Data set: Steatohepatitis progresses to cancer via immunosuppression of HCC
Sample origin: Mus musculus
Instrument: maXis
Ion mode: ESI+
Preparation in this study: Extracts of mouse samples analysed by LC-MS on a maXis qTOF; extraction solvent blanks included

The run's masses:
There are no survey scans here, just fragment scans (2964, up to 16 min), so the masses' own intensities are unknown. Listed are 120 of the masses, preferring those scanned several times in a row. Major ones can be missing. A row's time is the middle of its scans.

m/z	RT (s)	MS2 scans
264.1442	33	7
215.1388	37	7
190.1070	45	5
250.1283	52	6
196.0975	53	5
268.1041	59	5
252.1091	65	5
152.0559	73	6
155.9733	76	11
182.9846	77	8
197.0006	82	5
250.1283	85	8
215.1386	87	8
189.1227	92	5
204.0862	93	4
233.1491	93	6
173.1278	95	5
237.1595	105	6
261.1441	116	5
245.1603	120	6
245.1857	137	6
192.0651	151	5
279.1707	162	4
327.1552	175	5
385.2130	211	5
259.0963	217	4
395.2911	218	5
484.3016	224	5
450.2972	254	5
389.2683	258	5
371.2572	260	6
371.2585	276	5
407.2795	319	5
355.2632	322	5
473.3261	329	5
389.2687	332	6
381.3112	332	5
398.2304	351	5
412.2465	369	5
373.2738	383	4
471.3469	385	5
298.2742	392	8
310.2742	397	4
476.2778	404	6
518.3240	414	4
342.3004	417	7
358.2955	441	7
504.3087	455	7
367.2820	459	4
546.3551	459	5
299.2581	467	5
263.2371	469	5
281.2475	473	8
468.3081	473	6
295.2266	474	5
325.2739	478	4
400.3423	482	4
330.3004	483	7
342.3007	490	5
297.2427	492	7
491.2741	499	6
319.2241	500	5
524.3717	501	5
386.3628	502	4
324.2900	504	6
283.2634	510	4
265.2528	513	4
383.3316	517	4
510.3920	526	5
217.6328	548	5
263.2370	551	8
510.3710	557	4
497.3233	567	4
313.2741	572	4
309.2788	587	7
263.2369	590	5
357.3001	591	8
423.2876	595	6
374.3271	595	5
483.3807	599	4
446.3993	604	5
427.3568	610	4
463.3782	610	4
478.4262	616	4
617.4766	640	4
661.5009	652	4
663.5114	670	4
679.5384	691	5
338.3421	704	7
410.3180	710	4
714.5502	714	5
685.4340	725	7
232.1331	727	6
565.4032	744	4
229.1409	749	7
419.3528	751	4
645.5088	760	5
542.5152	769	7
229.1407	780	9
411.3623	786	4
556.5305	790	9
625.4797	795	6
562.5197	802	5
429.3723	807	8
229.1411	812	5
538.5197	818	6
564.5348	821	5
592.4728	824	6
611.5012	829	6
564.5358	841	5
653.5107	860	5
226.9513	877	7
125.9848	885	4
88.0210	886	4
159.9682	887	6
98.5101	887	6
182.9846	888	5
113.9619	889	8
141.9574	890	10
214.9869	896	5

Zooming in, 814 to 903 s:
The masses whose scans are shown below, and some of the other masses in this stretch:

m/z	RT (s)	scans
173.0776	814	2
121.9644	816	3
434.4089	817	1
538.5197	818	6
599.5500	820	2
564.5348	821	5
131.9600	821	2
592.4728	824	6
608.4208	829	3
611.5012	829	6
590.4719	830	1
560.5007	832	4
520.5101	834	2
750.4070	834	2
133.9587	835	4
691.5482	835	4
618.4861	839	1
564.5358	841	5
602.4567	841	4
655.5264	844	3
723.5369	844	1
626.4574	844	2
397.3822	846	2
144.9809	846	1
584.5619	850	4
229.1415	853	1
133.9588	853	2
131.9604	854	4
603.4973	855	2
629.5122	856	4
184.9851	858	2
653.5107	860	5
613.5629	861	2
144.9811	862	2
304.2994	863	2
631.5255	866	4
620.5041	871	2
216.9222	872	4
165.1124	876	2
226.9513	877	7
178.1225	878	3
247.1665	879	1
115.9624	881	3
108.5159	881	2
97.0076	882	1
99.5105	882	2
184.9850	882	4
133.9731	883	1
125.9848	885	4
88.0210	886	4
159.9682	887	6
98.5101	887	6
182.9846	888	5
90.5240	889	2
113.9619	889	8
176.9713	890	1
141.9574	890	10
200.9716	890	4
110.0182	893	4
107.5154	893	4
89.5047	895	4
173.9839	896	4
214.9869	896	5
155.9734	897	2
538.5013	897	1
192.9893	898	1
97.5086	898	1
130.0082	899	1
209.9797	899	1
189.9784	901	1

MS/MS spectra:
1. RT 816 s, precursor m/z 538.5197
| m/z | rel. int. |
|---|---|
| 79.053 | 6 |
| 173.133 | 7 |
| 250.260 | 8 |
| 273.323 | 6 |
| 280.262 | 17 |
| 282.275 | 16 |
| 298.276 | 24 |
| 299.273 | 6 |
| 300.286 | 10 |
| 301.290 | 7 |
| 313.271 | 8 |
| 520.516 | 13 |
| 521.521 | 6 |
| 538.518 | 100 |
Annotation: Tentative composition C34H68NO3+.

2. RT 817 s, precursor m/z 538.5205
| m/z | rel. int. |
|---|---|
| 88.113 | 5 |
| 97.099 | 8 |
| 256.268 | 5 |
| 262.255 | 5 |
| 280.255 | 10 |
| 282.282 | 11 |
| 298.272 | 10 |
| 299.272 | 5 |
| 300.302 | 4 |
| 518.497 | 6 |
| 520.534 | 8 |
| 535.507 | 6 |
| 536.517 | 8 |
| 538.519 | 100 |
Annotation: Tentative composition C34H68NO3+.

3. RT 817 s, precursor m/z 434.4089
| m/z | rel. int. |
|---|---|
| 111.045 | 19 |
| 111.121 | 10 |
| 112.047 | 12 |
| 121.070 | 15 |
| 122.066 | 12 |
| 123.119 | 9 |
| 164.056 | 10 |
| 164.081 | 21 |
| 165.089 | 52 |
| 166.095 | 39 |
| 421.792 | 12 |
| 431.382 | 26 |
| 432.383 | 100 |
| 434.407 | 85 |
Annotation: Tentative composition C29H53O2+. The selected precursor is its M+1 isotope peak.

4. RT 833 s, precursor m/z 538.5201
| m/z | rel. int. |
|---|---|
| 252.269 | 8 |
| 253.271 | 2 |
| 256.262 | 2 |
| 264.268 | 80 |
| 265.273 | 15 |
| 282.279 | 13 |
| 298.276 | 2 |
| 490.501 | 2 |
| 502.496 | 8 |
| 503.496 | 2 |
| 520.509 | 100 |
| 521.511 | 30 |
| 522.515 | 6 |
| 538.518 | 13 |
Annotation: [M+H]+ of Cer 18:1;O2/16:0, C34H67NO3 (rule-based lipid annotation).
Annotated peaks:
  264.268 = C18H34N+
  282.279 = C18H36NO+
  502.496 = C34H64NO+ (loss of 2 H2O)
  520.509 = C34H66NO2+ (loss of H2O)
  538.518 = precursor

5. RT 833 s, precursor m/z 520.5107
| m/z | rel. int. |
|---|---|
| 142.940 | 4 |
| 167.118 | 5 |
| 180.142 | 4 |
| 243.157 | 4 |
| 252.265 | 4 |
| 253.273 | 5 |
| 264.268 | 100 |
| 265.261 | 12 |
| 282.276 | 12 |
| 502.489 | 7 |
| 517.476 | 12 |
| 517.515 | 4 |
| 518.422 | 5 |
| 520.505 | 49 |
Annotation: Tentative composition C34H66NO2+. Class: Sphingolipids.
Annotated peaks:
  264.268 = C18H34N+
  520.505 = precursor

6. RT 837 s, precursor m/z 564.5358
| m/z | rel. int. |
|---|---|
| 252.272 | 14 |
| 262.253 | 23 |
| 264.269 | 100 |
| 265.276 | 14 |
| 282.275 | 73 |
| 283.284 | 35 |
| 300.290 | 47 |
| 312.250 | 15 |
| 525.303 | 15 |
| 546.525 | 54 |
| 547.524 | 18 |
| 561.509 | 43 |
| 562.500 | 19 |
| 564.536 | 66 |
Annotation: Ion C36H70NO3+, likely [M+H]+ of C36H69NO3; structure open.

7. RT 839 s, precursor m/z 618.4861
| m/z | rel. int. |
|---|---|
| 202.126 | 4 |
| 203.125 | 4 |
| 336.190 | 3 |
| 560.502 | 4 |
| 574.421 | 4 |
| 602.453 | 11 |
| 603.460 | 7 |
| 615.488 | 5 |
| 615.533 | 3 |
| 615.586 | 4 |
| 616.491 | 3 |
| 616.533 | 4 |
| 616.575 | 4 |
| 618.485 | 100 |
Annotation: Tentative composition C34H69NO6P+.

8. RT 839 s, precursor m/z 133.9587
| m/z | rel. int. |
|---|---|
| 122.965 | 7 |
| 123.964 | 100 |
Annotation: Reads as inorganic or metal-containing ion. This scan alone may not settle the call.

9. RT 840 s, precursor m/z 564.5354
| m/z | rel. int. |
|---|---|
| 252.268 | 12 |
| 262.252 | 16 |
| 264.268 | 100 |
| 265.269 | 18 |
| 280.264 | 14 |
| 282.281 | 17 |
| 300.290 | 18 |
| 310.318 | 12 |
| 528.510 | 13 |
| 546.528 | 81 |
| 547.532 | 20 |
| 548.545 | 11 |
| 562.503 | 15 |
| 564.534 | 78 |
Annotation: Cer 18:1;O2/18:1, C36H69NO3, [M+H]+; ceramide by its class-specific fragments. Double-bond positions are not determined.
Annotated peaks:
  252.268 = C17H34N+
  262.252 = C18H32N+
  264.268 = C18H34N+
  280.264 = C18H34NO+
  300.290 = C18H38NO2+
  528.510 = C36H66NO+ (loss of 2 H2O)
  564.534 = precursor

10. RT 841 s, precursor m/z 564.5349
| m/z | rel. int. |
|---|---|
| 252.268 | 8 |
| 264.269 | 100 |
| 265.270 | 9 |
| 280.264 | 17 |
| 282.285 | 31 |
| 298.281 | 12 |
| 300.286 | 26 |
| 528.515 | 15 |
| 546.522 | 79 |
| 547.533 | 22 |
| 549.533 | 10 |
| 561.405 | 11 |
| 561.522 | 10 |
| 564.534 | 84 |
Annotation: Ion formula C36H70NO3+; adduct and structure open.

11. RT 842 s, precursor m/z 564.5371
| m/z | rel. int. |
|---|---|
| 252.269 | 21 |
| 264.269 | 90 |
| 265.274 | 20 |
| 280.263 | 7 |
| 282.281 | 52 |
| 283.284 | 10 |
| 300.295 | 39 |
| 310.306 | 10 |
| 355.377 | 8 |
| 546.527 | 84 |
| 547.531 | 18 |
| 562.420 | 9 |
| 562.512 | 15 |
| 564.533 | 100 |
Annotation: Tentative composition C36H70NO3+.

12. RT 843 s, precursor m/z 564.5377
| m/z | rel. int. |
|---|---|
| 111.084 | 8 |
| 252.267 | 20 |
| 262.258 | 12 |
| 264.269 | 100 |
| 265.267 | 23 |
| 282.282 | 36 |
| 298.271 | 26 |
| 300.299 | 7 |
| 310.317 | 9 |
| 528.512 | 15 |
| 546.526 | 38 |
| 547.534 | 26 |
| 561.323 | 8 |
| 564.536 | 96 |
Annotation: Tentative composition C36H70NO3+. This scan alone may not settle the call.

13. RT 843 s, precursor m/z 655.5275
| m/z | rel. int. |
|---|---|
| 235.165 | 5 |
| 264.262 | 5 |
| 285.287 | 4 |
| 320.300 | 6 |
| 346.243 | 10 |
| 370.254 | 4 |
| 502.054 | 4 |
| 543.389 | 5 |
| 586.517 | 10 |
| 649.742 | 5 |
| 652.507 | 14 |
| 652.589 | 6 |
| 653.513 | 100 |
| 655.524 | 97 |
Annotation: Tentative composition C40H72NaO5+. This scan alone may not settle the call.

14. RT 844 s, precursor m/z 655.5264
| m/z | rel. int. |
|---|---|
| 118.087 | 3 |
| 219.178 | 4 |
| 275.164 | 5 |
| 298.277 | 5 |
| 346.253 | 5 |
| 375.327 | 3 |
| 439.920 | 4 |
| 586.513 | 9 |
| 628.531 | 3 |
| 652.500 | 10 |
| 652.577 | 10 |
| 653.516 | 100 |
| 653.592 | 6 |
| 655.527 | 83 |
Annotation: Tentative composition C40H72NaO5+. This scan alone may not settle the call.

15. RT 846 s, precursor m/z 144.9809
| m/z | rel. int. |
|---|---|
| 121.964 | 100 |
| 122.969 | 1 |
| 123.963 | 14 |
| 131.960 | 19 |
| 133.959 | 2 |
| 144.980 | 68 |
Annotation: Reads as inorganic or metal-containing ion.

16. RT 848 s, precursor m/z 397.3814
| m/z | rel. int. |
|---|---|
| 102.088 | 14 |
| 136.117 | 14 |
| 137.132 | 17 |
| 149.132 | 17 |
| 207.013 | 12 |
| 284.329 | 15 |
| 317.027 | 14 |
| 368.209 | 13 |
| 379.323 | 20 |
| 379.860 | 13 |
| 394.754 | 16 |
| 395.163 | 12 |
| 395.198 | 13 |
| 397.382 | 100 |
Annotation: Tentative composition C29H49+. This scan alone may not settle the call. Some main peaks are unassigned, so the spectrum may be mixed.

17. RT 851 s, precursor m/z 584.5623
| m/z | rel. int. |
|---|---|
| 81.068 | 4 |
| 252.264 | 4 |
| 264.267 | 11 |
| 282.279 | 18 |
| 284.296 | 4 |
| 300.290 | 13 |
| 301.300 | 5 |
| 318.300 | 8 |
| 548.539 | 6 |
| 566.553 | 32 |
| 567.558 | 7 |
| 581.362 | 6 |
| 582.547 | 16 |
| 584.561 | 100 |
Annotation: Ion formula C36H74NO4+; adduct and structure open. This scan alone may not settle the call.

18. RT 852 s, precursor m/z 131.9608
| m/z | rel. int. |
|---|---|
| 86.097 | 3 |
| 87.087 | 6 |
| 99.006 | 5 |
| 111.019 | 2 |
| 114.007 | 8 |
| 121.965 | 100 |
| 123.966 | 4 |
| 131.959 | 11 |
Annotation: Reads as inorganic or metal-containing ion. This scan alone may not settle the call.

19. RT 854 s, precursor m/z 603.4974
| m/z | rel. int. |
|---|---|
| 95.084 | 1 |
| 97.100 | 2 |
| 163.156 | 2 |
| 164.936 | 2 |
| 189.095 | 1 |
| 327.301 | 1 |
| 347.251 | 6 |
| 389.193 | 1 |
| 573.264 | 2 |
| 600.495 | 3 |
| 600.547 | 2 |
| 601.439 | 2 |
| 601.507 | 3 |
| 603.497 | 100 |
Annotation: Low-mass fragments fit 163.156 C6H19N4O+, 97.100 C7H13+.

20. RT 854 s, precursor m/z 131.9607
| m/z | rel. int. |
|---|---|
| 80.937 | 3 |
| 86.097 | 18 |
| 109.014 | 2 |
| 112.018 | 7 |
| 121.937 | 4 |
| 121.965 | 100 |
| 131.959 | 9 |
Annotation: Reads as inorganic or metal-containing ion. This scan alone may not settle the call.

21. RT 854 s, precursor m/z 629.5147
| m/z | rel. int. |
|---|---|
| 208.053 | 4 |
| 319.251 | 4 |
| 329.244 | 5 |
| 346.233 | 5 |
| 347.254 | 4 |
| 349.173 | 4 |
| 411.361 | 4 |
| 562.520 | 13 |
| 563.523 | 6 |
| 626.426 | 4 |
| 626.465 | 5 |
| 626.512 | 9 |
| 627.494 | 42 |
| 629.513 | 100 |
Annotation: Tentative composition C40H69O5+.

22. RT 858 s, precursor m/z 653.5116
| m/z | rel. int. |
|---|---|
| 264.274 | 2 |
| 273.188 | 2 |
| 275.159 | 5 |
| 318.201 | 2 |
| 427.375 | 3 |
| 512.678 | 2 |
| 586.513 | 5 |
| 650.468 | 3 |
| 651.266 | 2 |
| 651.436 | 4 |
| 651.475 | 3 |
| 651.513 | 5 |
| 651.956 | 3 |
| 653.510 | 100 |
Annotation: Tentative composition C40H70NaO5+. This ion alone may not settle the call.

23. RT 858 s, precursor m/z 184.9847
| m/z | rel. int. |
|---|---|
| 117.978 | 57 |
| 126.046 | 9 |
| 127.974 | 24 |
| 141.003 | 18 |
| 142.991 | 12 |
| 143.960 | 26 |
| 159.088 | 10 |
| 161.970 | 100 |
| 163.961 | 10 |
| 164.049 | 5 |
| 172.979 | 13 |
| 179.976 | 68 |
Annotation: Reads as inorganic or metal-containing ion.

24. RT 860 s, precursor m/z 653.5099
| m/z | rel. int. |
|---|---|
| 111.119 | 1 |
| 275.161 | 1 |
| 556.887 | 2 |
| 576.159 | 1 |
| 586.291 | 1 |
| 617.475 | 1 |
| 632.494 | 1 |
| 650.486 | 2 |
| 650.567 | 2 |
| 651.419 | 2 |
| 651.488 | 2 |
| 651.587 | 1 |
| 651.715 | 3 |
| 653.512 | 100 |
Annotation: Tentative composition C40H70NaO5+. This ion alone may not settle the call.

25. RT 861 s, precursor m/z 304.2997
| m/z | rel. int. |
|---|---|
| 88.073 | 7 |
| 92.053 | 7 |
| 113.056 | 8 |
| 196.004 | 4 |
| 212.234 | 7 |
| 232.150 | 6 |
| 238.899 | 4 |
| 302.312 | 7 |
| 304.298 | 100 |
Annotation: Tentative composition C21H38N+.

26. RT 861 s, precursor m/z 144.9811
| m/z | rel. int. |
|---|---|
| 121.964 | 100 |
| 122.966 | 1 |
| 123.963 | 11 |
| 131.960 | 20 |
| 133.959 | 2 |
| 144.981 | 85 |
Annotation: Reads as inorganic or metal-containing ion.

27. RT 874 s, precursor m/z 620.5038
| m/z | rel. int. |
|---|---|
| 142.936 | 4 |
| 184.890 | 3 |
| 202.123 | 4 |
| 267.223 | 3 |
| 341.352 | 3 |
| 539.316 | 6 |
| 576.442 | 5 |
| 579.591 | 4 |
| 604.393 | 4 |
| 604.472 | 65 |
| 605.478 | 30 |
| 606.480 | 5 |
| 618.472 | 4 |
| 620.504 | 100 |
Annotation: Ranked ion formulas (unconfirmed): C41H66NO3+, score 0.56. Top candidate: [M+H]+ of C41H65NO3. Under C41H66NO3+: fragment formulas: 604.472 C40H62NO3+, 576.442 C38H58NO3+.

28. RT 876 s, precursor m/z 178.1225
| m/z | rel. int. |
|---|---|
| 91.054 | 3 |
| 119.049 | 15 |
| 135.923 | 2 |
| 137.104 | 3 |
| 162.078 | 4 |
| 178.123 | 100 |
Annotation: Ion formula C11H16NO+; adduct and structure open.
Annotated peaks:
  91.054 = C7H7+ (loss of C4H9NO)
  119.049 = C8H7O+ (loss of C3H9N)
  178.123 = precursor

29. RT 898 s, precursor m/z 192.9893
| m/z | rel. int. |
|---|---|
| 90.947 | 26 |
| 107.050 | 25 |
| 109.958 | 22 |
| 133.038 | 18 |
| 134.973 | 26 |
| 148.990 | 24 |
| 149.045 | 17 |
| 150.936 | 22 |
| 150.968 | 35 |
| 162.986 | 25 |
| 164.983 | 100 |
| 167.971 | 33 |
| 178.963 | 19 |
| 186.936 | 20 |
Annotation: Reads as inorganic or metal-containing ion.

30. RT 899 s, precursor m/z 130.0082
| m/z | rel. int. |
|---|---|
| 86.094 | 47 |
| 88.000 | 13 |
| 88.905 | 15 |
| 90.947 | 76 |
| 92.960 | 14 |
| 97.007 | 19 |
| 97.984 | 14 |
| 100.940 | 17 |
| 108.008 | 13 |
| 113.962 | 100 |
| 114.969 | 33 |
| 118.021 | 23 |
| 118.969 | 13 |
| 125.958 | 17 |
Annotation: Reads as inorganic or metal-containing ion.

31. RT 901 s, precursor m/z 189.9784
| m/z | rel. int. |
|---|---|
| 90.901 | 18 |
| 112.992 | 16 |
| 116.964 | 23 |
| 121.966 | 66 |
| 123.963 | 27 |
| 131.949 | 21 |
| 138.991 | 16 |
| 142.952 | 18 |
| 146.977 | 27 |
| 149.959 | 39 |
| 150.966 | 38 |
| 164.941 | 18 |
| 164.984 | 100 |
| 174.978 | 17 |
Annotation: Reads as inorganic or metal-containing ion.

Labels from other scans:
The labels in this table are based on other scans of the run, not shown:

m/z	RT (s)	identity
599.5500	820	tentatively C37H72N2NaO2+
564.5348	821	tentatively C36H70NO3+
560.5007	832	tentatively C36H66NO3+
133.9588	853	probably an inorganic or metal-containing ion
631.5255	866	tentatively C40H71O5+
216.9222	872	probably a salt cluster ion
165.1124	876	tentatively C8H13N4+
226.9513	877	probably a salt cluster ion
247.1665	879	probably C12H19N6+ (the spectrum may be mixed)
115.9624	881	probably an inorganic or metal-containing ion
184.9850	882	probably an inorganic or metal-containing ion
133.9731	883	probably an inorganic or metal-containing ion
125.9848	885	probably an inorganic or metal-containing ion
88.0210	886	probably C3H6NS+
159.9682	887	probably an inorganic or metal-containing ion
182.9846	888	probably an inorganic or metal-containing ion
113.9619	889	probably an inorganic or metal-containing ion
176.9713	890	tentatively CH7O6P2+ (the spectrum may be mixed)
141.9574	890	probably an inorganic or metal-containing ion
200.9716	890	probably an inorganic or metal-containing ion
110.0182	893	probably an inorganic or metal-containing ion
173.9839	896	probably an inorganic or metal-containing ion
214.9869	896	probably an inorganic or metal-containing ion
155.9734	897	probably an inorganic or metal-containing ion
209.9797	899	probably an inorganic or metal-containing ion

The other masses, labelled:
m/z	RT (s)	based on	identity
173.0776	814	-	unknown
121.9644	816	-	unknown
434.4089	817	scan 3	perhaps an isotope peak of C29H53O2+
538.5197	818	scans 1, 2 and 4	Cer 18:1;O2/16:0, C34H67NO3 [M+H]+
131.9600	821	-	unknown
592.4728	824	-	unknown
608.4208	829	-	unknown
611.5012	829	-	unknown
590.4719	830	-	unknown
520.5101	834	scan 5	tentatively C34H66NO2+
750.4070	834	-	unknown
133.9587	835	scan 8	probably an inorganic or metal-containing ion
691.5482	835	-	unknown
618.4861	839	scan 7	tentatively C34H69NO6P+
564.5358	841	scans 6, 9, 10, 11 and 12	Cer 18:1;O2/18:1, C36H69NO3 [M+H]+
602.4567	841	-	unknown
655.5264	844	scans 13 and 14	tentatively C40H72NaO5+
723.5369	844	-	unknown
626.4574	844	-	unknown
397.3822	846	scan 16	tentatively C29H49+ (the spectrum may be mixed)
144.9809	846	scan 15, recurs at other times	probably an inorganic or metal-containing ion (perhaps background, or a peak's tail)
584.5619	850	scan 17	probably C36H74NO4+
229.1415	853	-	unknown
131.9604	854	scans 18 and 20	probably an inorganic or metal-containing ion
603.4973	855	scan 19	unknown
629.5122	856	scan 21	tentatively C40H69O5+
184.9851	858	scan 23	probably an inorganic or metal-containing ion
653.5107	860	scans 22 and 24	tentatively C40H70NaO5+
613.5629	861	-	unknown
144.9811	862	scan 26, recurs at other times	probably an inorganic or metal-containing ion (perhaps background, or a peak's tail)
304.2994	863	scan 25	tentatively C21H38N+
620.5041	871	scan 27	unknown
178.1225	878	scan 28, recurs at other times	C11H16NO+ (perhaps background, or a peak's tail)
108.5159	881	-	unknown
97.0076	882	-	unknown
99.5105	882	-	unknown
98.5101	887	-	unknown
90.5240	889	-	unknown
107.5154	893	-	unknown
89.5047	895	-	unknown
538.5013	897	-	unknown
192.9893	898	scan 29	probably an inorganic or metal-containing ion
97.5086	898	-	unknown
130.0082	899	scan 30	probably an inorganic or metal-containing ion
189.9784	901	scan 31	probably an inorganic or metal-containing ion